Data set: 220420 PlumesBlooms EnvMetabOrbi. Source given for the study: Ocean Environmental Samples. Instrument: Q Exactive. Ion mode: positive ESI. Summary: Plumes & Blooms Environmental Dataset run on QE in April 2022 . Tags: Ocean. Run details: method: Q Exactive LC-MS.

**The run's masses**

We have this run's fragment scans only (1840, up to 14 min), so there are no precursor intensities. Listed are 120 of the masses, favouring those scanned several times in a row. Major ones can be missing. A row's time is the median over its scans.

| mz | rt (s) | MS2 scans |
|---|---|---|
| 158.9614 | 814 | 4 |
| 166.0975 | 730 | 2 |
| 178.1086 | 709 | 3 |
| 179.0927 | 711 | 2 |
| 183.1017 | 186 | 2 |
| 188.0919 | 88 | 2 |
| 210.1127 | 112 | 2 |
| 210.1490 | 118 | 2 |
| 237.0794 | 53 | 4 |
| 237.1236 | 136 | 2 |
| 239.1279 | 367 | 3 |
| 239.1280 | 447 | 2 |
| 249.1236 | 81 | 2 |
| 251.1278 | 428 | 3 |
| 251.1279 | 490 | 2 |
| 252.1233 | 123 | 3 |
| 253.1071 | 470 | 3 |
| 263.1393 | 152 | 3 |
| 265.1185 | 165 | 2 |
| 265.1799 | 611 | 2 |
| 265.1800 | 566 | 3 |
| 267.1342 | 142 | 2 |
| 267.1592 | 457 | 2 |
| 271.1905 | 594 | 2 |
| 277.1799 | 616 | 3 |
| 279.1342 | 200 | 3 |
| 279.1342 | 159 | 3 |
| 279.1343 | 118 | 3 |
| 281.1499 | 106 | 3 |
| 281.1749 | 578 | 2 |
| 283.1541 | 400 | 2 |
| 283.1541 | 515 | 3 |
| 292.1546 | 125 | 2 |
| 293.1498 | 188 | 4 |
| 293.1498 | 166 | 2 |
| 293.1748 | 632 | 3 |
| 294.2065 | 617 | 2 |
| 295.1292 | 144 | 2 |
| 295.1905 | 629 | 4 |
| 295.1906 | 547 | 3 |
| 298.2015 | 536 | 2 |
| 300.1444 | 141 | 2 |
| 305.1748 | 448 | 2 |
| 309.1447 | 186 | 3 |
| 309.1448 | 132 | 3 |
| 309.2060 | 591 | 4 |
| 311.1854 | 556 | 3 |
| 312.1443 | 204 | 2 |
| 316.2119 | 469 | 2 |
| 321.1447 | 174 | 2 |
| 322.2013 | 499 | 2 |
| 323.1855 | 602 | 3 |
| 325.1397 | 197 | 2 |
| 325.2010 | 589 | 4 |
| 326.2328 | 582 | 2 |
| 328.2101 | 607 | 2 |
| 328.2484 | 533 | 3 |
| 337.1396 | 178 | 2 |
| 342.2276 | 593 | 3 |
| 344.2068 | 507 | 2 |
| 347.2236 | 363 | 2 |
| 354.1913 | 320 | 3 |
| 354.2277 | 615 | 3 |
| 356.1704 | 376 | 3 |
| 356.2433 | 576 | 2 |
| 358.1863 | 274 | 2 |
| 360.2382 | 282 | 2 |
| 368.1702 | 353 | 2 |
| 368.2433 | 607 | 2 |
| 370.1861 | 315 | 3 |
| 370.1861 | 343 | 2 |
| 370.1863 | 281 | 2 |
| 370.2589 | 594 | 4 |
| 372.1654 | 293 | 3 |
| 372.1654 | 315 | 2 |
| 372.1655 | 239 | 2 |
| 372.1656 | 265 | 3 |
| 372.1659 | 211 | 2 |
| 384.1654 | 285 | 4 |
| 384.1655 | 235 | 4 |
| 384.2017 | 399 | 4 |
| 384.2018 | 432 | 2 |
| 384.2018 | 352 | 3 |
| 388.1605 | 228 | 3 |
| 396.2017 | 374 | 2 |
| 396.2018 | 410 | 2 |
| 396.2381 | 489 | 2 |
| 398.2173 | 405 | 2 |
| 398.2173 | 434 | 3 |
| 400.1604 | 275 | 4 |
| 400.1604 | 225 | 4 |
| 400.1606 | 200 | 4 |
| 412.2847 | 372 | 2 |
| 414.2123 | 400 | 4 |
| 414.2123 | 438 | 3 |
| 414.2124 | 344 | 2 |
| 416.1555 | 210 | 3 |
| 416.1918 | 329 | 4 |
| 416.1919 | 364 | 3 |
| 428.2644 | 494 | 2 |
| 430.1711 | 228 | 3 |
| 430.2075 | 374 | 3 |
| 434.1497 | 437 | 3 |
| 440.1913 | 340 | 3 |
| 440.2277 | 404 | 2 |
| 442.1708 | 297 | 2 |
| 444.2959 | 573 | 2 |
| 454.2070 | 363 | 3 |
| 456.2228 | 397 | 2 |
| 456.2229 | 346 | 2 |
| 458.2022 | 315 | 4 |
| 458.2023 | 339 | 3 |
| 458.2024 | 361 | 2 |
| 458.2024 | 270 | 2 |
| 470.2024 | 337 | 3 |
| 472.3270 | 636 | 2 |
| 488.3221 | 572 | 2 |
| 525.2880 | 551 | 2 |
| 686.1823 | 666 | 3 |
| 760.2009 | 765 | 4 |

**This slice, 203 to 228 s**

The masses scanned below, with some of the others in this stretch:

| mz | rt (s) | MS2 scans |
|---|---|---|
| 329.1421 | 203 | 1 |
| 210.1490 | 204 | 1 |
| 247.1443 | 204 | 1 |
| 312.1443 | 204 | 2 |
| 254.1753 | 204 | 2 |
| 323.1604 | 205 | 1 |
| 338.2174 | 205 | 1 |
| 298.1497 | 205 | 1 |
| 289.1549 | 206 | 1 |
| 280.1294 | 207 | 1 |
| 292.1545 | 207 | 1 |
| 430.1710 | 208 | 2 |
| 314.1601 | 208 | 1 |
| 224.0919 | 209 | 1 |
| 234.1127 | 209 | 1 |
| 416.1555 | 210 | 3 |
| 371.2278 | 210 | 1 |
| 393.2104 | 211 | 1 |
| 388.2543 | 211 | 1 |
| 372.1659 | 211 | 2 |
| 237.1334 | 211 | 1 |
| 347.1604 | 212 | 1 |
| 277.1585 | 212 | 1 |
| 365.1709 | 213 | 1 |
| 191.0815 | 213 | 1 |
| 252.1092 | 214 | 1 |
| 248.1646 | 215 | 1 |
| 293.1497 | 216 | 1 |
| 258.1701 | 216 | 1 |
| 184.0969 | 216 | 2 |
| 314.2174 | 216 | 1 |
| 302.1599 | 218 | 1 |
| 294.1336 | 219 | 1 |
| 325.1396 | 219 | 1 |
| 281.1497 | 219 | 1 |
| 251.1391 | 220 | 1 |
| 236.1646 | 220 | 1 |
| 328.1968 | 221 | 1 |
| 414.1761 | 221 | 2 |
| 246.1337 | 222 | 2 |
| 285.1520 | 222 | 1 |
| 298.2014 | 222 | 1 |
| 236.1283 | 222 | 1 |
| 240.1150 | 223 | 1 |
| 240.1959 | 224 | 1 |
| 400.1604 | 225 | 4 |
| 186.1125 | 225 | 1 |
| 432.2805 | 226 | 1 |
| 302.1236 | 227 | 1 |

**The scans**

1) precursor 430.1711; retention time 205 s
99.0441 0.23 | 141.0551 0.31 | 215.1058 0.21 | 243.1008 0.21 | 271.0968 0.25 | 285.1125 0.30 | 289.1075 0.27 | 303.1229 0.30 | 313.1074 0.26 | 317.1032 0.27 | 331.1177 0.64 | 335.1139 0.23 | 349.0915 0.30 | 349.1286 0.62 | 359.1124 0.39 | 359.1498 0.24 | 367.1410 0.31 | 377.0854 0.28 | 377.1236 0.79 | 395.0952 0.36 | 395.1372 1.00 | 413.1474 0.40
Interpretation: C19H28NO10+; most likely C19H24O10 as [M+NH4]+. No structure assigned.
Assigned peaks:
377.1236 = C19H21O8+ (loss of 2 H2O + NH3)
359.1124 = C19H19O7+
349.1286 = C18H21O7+
349.0915 = C17H17O8+
331.1177 = C18H19O6+
313.1074 = C18H17O5+
303.1229 = C17H19O5+
289.1075 = C16H17O5+
285.1125 = C17H17O4+
271.0968 = C16H15O4+
141.0551 = C7H9O3+
99.0441 = C5H7O2+

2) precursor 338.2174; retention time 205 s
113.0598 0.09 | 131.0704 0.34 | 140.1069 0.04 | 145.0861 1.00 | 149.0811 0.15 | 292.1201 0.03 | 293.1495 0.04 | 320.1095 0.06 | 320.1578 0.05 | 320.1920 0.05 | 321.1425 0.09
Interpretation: Best ion formula, uncertain: C15H32NO7+.
Assigned peaks:
149.0811 = C6H13O4+
145.0861 = C7H13O3+
140.1069 = C8H14NO+
131.0704 = C6H11O3+
113.0598 = C6H9O2+

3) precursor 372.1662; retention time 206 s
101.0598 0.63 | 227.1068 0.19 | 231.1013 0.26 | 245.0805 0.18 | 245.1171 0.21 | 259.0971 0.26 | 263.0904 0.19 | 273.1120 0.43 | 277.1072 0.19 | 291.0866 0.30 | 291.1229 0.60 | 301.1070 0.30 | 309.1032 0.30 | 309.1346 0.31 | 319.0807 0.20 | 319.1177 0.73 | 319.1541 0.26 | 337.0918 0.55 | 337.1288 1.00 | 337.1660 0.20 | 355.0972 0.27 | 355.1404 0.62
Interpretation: C17H26NO8+; most likely C17H22O8 as [M+NH4]+. No structure assigned.
Assigned peaks:
337.1288 = C17H21O7+ (loss of H2O + NH3)
319.1177 = C17H19O6+ (loss of 2 H2O + NH3)
301.1070 = C17H17O5+
291.1229 = C16H19O5+
291.0866 = C15H15O6+
277.1072 = C15H17O5+
273.1120 = C16H17O4+
259.0971 = C15H15O4+
245.1171 = C15H17O3+
245.0805 = C14H13O4+
231.1013 = C14H15O3+
227.1068 = C15H15O2+
101.0598 = C5H9O2+

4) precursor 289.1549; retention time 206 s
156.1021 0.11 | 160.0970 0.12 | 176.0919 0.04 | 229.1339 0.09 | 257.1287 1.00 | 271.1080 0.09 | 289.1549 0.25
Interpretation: The ion is C16H21N2O3+.
Assigned peaks:
289.1549 = C16H21N2O3+ (precursor)
257.1287 = C15H17N2O2+ (loss of CH4O)
229.1339 = C14H17N2O+ (loss of C2H4O2)
160.0970 = C7H14NO3+
156.1021 = C8H14NO2+

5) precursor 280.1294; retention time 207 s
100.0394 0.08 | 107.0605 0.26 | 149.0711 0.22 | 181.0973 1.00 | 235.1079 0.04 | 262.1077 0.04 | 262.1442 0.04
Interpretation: Best ion formula, uncertain: C13H18N3O4+.
Assigned peaks:
235.1079 = C12H15N2O3+ (loss of CH3NO)
181.0973 = C9H13N2O2+ (loss of C4H5NO2)
149.0711 = C8H9N2O+
107.0605 = C6H7N2+
100.0394 = C4H6NO2+

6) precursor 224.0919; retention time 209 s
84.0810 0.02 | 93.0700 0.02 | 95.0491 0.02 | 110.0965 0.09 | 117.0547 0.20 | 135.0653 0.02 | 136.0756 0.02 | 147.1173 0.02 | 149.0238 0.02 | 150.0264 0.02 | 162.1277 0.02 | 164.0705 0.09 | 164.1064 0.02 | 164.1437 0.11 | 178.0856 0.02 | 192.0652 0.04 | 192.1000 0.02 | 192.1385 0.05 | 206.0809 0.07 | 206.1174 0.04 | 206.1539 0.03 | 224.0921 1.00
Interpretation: The ion is C11H14NO4+.
Assigned peaks:
224.0921 = C11H14NO4+ (precursor)
206.0809 = C11H12NO3+ (loss of H2O)
192.0652 = C10H10NO3+ (loss of CH4O)
178.0856 = C10H12NO2+ (loss of CH2O2)
164.0705 = C9H10NO2+ (loss of C2H4O2)
149.0238 = C8H5O3+ (loss of C3H9NO)
136.0756 = C8H10NO+ (loss of C3H4O3)
135.0653 = C5H11O4+ (loss of C6H3N)
117.0547 = C5H9O3+
110.0965 = C7H12N+
95.0491 = C6H7O+
93.0700 = C7H9+
84.0810 = C5H10N+

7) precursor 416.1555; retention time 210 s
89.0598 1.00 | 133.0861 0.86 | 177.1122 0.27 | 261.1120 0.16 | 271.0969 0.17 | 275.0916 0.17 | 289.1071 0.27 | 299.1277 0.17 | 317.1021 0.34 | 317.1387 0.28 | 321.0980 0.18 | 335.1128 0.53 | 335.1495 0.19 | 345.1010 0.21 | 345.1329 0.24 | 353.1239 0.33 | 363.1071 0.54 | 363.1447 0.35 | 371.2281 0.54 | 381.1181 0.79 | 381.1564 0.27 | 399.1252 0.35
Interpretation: C18H26NO10+; most likely C18H22O10 as [M+NH4]+. No structure assigned.
Assigned peaks:
381.1181 = C18H21O9+ (loss of H2O + NH3)
363.1071 = C18H19O8+ (loss of 2 H2O + NH3)
353.1239 = C17H21O8+ (loss of CH5NO2)
335.1128 = C17H19O7+
321.0980 = C16H17O7+
317.1021 = C17H17O6+
289.1071 = C16H17O5+
275.0916 = C15H15O5+
271.0969 = C16H15O4+
261.1120 = C15H17O4+
177.1122 = C8H17O4+
133.0861 = C6H13O3+
89.0598 = C4H9O2+

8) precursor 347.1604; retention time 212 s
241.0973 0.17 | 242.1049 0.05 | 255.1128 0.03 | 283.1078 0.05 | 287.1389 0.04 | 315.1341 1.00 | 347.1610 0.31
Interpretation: The ion is C18H23N2O5+.
Assigned peaks:
347.1610 = C18H23N2O5+ (precursor)
315.1341 = C17H19N2O4+ (loss of CH4O)
283.1078 = C16H15N2O3+
241.0973 = C14H13N2O2+

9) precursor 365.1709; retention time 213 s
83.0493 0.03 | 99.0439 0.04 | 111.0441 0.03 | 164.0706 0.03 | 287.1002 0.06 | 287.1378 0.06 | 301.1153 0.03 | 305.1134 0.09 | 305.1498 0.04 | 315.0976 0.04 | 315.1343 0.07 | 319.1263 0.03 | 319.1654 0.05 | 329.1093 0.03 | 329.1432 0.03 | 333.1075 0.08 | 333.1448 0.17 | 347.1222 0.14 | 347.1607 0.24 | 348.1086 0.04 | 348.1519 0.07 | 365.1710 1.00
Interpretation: The ion is C18H25N2O6+. This scan alone may not settle the call.
Assigned peaks:
365.1710 = C18H25N2O6+ (precursor)
347.1607 = C18H23N2O5+ (loss of H2O)
333.1448 = C17H21N2O5+ (loss of CH4O)
319.1654 = C17H23N2O4+ (loss of CH2O2)
315.1343 = C17H19N2O4+
305.1498 = C16H21N2O4+ (loss of C2H4O2)
305.1134 = C15H17N2O5+ (loss of C3H8O)
164.0706 = C9H10NO2+
111.0441 = C6H7O2+
99.0439 = C5H7O2+
83.0493 = C5H7O+

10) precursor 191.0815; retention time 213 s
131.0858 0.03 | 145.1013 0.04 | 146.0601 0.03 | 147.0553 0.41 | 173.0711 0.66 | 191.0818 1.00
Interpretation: C10H11N2O2+; most likely C10H10N2O2 as [M+H]+. No structure assigned.
Ranked candidates for C10H10N2O2 [M+H]+:
3-(2-Hydroxyethyl)quinazolin-4(3H)-one, O=c1c2ccccc2ncn1CCO: 0.10
2-[(1S)-1-hydroxyethyl]-1H-quinazolin-4-one, CC(O)c1nc(O)c2ccccc2n1: 0.05
not listed: 0.85
Assigned peaks:
191.0818 = C10H11N2O2+ (precursor)
173.0711 = C10H9N2O+ (loss of H2O)
147.0553 = C8H7N2O+ (loss of C2H4O)
146.0601 = C9H8NO+ (loss of CH3NO)

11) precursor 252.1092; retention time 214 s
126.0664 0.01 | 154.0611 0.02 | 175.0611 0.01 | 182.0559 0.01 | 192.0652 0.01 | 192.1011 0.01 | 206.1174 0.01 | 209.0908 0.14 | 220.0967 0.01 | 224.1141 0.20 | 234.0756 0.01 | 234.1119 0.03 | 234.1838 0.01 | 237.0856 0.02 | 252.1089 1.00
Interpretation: Ion C10H14N5O3+; neutral C10H13N5O3, RDBE 7; structure open.
Assigned peaks:
252.1089 = C10H14N5O3+ (precursor)
237.0856 = C9H11N5O3+•
224.1141 = C9H14N5O2+ (loss of CO)
209.0908 = C8H11N5O2+•
182.0559 = C7H8N3O3+ (loss of C3H6N2)
154.0611 = C6H8N3O2+ (loss of C4H6N2O)
126.0664 = C5H8N3O+

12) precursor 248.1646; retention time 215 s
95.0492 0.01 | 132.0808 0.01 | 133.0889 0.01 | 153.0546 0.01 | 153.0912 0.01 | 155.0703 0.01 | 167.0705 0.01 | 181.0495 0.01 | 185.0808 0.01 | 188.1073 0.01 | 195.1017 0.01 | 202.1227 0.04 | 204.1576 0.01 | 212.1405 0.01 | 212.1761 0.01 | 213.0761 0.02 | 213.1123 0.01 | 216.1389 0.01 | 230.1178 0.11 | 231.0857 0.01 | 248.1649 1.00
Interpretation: The ion is C15H22NO2+.

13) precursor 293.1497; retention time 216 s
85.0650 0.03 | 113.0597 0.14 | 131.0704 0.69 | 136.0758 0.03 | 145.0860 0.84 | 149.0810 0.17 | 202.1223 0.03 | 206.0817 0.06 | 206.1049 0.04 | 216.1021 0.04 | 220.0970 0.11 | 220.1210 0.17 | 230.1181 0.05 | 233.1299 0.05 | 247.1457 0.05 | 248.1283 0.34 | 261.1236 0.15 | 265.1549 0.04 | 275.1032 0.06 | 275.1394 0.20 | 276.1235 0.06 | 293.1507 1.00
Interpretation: The ion is C15H21N2O4+.
Assigned peaks:
293.1507 = C15H21N2O4+ (precursor)
276.1235 = C15H18NO4+ (loss of NH3)
275.1394 = C15H19N2O3+ (loss of H2O)
265.1549 = C14H21N2O3+ (loss of CO)
261.1236 = C14H17N2O3+ (loss of CH4O)
248.1283 = C14H18NO3+ (loss of CH3NO)
230.1181 = C14H16NO2+ (loss of CH5NO2)
220.1210 = C12H16N2O2+•
220.0970 = C12H14NO3+ (loss of C3H7NO)
216.1021 = C13H14NO2+ (loss of C2H7NO2)
206.0817 = C11H12NO3+ (loss of C4H9NO)
149.0810 = C6H13O4+
145.0860 = C7H13O3+
131.0704 = C6H11O3+
113.0597 = C6H9O2+

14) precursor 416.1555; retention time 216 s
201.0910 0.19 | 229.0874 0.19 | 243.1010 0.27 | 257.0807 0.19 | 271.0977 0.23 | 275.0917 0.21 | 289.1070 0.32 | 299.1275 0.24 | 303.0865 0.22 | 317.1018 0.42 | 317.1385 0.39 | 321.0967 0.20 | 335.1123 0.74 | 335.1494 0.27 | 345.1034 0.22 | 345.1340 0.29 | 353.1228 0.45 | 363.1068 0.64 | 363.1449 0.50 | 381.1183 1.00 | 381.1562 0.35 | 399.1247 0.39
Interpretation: C18H26NO10+; most likely C18H22O10 as [M+NH4]+. No structure assigned.
Assigned peaks:
381.1183 = C18H21O9+ (loss of H2O + NH3)
363.1068 = C18H19O8+ (loss of 2 H2O + NH3)
353.1228 = C17H21O8+ (loss of CH5NO2)
335.1123 = C17H19O7+
321.0967 = C16H17O7+
317.1018 = C17H17O6+
303.0865 = C16H15O6+
289.1070 = C16H17O5+
275.0917 = C15H15O5+
271.0977 = C16H15O4+
257.0807 = C15H13O4+
243.1010 = C15H15O3+
201.0910 = C13H13O2+

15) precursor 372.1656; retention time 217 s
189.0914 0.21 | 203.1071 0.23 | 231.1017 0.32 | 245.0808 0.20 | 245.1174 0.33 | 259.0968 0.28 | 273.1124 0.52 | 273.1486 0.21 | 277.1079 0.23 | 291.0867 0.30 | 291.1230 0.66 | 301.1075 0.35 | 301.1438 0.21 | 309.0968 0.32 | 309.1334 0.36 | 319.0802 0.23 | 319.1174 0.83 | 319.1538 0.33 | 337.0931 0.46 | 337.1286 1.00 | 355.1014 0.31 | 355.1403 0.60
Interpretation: C17H26NO8+; most likely C17H22O8 as [M+NH4]+. No structure assigned.
Assigned peaks:
337.1286 = C17H21O7+ (loss of H2O + NH3)
319.1174 = C17H19O6+ (loss of 2 H2O + NH3)
309.1334 = C16H21O6+ (loss of CH5NO2)
309.0968 = C15H17O7+
301.1075 = C17H17O5+
291.1230 = C16H19O5+
291.0867 = C15H15O6+
277.1079 = C15H17O5+
273.1124 = C16H17O4+
259.0968 = C15H15O4+
245.1174 = C15H17O3+
245.0808 = C14H13O4+
231.1017 = C14H15O3+
203.1071 = C13H15O2+
189.0914 = C12H13O2+

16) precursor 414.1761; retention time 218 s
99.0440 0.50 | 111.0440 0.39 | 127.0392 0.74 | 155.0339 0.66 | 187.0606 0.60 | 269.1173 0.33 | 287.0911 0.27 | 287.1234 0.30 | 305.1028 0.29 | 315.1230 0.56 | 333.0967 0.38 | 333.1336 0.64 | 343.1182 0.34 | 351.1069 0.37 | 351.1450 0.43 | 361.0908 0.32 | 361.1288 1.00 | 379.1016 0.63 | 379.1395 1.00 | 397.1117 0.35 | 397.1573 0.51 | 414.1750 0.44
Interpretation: C19H28NO9+; most likely C19H24O9 as [M+NH4]+. No structure assigned.
Assigned peaks:
414.1750 = C19H28NO9+ (precursor)
379.1395 = C19H23O8+ (loss of H2O + NH3)
361.1288 = C19H21O7+ (loss of 2 H2O + NH3)
351.1450 = C18H23O7+ (loss of CH5NO2)
351.1069 = C17H19O8+
343.1182 = C19H19O6+
333.1336 = C18H21O6+
333.0967 = C17H17O7+
315.1230 = C18H19O5+
305.1028 = C16H17O6+
287.0911 = C16H15O5+
269.1173 = C17H17O3+
187.0606 = C8H11O5+
155.0339 = C7H7O4+
127.0392 = C6H7O3+
111.0440 = C6H7O2+
99.0440 = C5H7O2+

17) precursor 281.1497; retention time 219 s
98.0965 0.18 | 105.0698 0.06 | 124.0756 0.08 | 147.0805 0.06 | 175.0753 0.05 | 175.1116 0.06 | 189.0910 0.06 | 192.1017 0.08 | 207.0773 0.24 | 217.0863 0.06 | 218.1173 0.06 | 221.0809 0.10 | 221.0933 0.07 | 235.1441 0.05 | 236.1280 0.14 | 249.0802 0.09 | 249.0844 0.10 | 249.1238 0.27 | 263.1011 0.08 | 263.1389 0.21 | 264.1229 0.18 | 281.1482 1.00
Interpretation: Best ion formula, uncertain: C14H21N2O4+.
Assigned peaks:
281.1482 = C14H21N2O4+ (precursor)
264.1229 = C14H18NO4+ (loss of NH3)
263.1389 = C14H19N2O3+ (loss of H2O)
249.1238 = C13H17N2O3+ (loss of CH4O)
236.1280 = C13H18NO3+ (loss of CH3NO)
235.1441 = C13H19N2O2+ (loss of CH2O2)
221.0809 = C12H13O4+ (loss of C2H8N2)
218.1173 = C13H16NO2+ (loss of CH5NO2)
217.0863 = C13H13O3+
207.0773 = C10H11N2O3+ (loss of C4H10O)
192.1017 = C11H14NO2+ (loss of C3H7NO2)
189.0910 = C12H13O2+ (loss of C2H8N2O2)
175.1116 = C12H15O+
175.0753 = C11H11O2+
147.0805 = C10H11O+
124.0756 = C7H10NO+
105.0698 = C8H9+
98.0965 = C6H12N+

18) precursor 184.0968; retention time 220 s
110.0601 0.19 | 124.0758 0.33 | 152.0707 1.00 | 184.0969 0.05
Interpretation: The ion is C9H14NO3+.
Assigned peaks:
184.0969 = C9H14NO3+ (precursor)
152.0707 = C8H10NO2+ (loss of CH4O)
124.0758 = C7H10NO+ (loss of C2H4O2)
110.0601 = C6H8NO+ (loss of C3H6O2)

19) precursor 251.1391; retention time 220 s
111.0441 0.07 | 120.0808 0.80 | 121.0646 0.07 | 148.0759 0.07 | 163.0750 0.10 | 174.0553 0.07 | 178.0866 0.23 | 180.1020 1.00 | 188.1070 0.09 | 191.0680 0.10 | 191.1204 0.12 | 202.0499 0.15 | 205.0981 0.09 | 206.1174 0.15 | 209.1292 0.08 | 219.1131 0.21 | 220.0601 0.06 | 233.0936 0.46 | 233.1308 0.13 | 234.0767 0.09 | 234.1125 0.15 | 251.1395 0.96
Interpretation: [M+H]+ of C13H18N2O3; a weak lead is COC(=O)C(Cc1ccccc1)NC(=O)C(C)N or something close to it. Likely class: Carboxylic acids and derivatives.
Assigned peaks:
251.1395 = C13H19N2O3+ (precursor)
234.1125 = C13H16NO3+ (loss of NH3)
219.1131 = C12H15N2O2+ (loss of CH4O)
209.1292 = C11H17N2O2+ (loss of C2H2O)
206.1174 = C12H16NO2+ (loss of CH3NO)
205.0981 = C11H13N2O2+ (loss of C2H6O)
188.1070 = C12H14NO+ (loss of CH5NO2)
180.1020 = C10H14NO2+ (loss of C3H5NO)
178.0866 = C10H12NO2+ (loss of C3H7NO)
174.0553 = C10H8NO2+
163.0750 = C10H11O2+ (loss of C3H8N2O)
148.0759 = C9H10NO+
121.0646 = C8H9O+
120.0808 = C8H10N+
111.0441 = C6H7O2+

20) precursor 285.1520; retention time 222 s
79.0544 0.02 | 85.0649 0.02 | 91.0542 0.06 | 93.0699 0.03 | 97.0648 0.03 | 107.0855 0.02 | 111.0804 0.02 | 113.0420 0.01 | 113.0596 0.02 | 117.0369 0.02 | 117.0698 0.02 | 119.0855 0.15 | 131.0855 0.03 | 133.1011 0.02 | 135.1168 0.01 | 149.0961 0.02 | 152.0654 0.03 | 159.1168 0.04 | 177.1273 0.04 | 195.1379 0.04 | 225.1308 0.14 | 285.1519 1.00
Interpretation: Best ion formula, uncertain: C15H25O3S+.
Assigned peaks:
285.1519 = C15H25O3S+ (precursor)
225.1308 = C13H21OS+ (loss of C2H4O2)
195.1379 = C12H19O2+ (loss of C3H6OS)
177.1273 = C12H17O+
159.1168 = C12H15+
152.0654 = C9H12S+•
149.0961 = C10H13O+
135.1168 = C10H15+
133.1011 = C10H13+
131.0855 = C10H11+
119.0855 = C9H11+
117.0698 = C9H9+
117.0369 = C5H9OS+
113.0596 = C6H9O2+
113.0420 = C6H9S+
111.0804 = C7H11O+
107.0855 = C8H11+
97.0648 = C6H9O+
93.0699 = C7H9+
91.0542 = C7H7+
85.0649 = C5H9O+
79.0544 = C6H7+

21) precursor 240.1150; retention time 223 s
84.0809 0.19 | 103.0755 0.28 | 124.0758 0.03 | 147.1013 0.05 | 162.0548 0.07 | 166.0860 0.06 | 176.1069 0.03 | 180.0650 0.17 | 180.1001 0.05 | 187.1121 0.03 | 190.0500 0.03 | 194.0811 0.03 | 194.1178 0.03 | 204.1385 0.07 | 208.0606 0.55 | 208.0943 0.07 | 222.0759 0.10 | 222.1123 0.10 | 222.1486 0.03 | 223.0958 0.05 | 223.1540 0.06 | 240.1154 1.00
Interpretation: Mass differences fit HCl to 204.1385. By mass alone: 84.0809 C5H10N+. Possible markers: 84.0809 (lysine or pipecolate immonium). No confident formula. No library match.

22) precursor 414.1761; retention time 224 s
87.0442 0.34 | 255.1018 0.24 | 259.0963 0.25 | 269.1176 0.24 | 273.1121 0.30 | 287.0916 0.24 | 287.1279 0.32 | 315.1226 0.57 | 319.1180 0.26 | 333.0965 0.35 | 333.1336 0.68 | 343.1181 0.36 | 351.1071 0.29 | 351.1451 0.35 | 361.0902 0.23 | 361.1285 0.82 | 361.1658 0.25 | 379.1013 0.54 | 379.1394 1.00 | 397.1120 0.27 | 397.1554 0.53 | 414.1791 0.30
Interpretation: C19H28NO9+; most likely C19H24O9 as [M+NH4]+. No structure assigned.
Assigned peaks:
414.1791 = C19H28NO9+ (precursor)
379.1394 = C19H23O8+ (loss of H2O + NH3)
361.1285 = C19H21O7+ (loss of 2 H2O + NH3)
351.1451 = C18H23O7+ (loss of CH5NO2)
351.1071 = C17H19O8+
343.1181 = C19H19O6+
333.1336 = C18H21O6+
333.0965 = C17H17O7+
319.1180 = C17H19O6+
315.1226 = C18H19O5+
287.1279 = C17H19O4+
287.0916 = C16H15O5+
273.1121 = C16H17O4+
269.1176 = C17H17O3+
255.1018 = C16H15O3+
87.0442 = C4H7O2+

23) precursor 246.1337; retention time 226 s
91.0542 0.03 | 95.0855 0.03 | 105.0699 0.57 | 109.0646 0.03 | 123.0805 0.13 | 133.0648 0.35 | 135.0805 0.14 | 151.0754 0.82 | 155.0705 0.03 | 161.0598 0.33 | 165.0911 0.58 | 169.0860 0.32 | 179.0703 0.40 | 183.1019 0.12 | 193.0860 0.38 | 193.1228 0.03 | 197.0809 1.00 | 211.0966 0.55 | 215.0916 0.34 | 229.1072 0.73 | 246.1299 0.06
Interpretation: The ion is C11H20NO5+.
Assigned peaks:
229.1072 = C11H17O5+ (loss of NH3)
215.0916 = C10H15O5+ (loss of CH5N)
211.0966 = C11H15O4+ (loss of H2O + NH3)
197.0809 = C10H13O4+
193.0860 = C11H13O3+ (loss of 2 H2O + NH3)
183.1019 = C10H15O3+ (loss of CH5NO2)
179.0703 = C10H11O3+
169.0860 = C9H13O3+ (loss of C2H7NO2)
165.0911 = C10H13O2+
161.0598 = C10H9O2+
151.0754 = C9H11O2+
135.0805 = C9H11O+
133.0648 = C9H9O+
123.0805 = C8H11O+
105.0699 = C8H9+

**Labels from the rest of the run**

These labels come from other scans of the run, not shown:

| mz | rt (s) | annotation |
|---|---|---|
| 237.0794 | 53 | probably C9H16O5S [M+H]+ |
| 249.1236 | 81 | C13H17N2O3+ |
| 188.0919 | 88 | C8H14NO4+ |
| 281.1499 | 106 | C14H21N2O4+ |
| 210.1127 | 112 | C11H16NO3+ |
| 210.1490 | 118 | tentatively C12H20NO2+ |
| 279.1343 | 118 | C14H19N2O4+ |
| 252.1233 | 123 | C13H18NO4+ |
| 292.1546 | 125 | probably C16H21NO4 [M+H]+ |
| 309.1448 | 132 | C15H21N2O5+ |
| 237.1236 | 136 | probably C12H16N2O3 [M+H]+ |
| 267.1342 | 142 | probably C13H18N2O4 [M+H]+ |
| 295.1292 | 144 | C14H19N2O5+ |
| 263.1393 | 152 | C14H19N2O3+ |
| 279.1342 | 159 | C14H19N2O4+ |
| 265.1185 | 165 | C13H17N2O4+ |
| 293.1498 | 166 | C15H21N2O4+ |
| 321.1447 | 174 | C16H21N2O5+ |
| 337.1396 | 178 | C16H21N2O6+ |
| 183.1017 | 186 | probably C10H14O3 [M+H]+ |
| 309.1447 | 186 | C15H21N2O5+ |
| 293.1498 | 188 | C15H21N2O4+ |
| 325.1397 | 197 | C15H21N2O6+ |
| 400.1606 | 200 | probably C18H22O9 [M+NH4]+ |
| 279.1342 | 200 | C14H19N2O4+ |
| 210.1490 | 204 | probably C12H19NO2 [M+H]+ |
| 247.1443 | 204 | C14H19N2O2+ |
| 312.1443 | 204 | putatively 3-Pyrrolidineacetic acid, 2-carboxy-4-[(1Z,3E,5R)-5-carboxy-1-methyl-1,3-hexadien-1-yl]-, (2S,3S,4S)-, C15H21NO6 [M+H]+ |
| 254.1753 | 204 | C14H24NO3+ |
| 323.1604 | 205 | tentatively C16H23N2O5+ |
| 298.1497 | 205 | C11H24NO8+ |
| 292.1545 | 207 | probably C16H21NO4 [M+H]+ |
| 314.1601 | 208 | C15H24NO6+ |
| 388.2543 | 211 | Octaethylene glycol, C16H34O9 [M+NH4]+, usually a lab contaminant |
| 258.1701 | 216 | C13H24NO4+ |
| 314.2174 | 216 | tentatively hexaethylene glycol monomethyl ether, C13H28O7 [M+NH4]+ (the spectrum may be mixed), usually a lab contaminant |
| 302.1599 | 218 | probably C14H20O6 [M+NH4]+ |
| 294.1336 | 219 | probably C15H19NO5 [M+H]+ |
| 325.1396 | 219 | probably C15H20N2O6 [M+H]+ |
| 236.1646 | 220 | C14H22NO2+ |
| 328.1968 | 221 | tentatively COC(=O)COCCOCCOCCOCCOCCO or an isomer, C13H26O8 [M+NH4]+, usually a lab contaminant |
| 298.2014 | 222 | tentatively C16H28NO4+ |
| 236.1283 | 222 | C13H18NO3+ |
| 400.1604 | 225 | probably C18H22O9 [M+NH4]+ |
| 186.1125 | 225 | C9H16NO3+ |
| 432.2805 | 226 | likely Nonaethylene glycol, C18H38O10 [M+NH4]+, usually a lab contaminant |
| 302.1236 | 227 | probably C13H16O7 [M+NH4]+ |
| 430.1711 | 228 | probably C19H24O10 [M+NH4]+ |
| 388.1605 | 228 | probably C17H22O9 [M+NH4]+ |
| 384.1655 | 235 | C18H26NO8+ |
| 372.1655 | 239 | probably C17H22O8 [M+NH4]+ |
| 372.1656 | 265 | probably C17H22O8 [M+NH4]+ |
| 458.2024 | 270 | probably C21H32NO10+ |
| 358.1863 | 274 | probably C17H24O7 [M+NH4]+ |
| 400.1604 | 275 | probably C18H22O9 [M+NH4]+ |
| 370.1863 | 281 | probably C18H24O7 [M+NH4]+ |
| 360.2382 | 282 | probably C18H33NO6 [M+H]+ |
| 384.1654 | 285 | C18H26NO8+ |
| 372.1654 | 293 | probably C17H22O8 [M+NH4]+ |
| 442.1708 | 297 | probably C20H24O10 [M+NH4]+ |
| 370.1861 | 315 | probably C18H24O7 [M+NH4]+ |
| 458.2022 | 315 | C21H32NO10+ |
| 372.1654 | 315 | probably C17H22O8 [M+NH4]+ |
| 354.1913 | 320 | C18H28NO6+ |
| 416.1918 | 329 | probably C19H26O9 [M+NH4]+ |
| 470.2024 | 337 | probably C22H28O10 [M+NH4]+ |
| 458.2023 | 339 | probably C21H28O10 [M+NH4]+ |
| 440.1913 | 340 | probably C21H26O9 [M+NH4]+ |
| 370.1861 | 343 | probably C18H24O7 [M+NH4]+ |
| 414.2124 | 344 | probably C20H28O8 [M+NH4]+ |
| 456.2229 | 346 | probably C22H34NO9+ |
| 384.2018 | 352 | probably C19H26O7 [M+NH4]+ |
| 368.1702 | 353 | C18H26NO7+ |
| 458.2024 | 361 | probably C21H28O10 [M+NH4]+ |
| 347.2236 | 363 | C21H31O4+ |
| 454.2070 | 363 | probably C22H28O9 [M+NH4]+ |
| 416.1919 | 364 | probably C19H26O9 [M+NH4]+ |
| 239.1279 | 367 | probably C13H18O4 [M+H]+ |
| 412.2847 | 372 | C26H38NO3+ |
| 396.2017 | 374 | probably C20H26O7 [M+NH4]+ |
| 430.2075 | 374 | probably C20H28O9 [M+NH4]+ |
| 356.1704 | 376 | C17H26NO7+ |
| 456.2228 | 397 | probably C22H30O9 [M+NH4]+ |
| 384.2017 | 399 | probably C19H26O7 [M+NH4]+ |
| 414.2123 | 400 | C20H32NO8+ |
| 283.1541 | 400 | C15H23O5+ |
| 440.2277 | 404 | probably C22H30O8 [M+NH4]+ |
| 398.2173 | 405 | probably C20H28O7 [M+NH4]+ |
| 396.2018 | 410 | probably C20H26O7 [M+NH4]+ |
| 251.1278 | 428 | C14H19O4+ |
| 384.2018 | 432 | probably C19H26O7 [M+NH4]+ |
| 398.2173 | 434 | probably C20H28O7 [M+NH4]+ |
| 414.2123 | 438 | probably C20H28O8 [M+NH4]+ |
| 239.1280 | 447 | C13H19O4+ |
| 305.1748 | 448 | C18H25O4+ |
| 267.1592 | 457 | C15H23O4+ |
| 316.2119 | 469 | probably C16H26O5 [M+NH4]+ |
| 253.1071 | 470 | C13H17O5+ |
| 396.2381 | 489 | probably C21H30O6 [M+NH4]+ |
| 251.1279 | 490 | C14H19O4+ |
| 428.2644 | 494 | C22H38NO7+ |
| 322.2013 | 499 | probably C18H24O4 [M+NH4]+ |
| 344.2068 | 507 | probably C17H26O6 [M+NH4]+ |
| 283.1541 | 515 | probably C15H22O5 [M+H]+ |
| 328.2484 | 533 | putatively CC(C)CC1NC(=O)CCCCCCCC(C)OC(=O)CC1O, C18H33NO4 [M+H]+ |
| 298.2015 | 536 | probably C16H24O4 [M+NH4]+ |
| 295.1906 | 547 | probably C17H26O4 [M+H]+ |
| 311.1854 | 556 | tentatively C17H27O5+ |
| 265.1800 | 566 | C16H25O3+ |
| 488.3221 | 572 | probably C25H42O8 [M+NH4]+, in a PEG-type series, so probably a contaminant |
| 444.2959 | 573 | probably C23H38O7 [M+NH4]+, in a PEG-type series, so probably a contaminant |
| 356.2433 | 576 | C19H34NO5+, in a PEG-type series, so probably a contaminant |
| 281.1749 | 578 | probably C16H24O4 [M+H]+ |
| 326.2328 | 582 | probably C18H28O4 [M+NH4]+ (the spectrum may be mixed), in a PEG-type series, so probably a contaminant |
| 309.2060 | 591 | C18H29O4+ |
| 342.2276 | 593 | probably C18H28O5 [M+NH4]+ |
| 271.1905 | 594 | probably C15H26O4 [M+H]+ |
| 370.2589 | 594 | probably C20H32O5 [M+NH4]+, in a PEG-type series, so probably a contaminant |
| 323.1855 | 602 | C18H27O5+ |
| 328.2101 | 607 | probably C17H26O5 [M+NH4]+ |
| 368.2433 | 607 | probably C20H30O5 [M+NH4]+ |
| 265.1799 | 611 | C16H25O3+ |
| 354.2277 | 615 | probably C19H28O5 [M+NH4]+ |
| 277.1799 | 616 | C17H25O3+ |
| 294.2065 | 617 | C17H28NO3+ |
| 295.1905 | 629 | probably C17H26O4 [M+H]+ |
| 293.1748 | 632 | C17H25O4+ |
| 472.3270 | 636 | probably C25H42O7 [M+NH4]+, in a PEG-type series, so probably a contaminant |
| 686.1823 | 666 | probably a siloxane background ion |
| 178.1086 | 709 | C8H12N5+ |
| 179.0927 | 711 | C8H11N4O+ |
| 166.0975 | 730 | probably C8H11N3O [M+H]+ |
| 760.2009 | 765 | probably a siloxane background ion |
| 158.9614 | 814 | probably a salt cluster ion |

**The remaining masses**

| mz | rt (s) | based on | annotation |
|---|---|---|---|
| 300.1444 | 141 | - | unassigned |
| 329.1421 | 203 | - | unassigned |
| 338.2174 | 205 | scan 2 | tentatively C15H32NO7+ |
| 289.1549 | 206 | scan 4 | C16H21N2O3+ |
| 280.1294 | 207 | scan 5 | tentatively C13H18N3O4+ |
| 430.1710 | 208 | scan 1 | probably C19H24O10 [M+NH4]+ |
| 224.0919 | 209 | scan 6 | C11H14NO4+ |
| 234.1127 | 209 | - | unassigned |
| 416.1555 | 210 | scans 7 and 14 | probably C18H22O10 [M+NH4]+ |
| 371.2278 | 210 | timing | probably [M+H]+ of the molecule that gives 388.2543 (Octaethylene glycol), usually a lab contaminant |
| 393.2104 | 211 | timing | probably [M+Na]+ of the molecule that gives 388.2543 (Octaethylene glycol), usually a lab contaminant |
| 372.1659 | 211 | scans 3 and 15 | probably C17H22O8 [M+NH4]+ |
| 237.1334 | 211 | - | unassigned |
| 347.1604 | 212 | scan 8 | C18H23N2O5+ |
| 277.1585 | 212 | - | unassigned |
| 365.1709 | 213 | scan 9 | probably C18H25N2O6+ |
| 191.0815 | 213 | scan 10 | probably C10H10N2O2 [M+H]+ |
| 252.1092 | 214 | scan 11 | C10H14N5O3+ |
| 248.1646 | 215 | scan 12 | probably C15H22NO2+ |
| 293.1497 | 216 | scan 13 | C15H21N2O4+ |
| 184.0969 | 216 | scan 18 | C9H14NO3+ |
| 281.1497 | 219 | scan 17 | tentatively C14H21N2O4+ |
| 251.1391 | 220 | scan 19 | tentatively COC(=O)C(Cc1ccccc1)NC(=O)C(C)N or an isomer, C13H18N2O3 [M+H]+ |
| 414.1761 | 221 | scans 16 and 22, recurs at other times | probably C19H24O9 [M+NH4]+ (perhaps background, or a peak's tail) |
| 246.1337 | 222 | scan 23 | C11H20NO5+ |
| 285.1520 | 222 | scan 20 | tentatively C15H25O3S+ |
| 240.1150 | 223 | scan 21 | unassigned |
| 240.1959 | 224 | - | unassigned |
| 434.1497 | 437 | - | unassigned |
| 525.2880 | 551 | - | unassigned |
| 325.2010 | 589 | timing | probably [M+H]+ of the molecule that gives 342.2276 (C18H28O5) |

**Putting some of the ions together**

- At 211 s, 3 masses probably come from one molecule, Octaethylene glycol (C16H34O9), usually a lab contaminant: 388.2543 [M+NH4]+, 371.2278 [M+H]+ and 393.2104 [M+Na]+.
- At 593 s, 2 masses probably come from one molecule, C18H28O5: 342.2276 [M+NH4]+ and 325.2010 [M+H]+.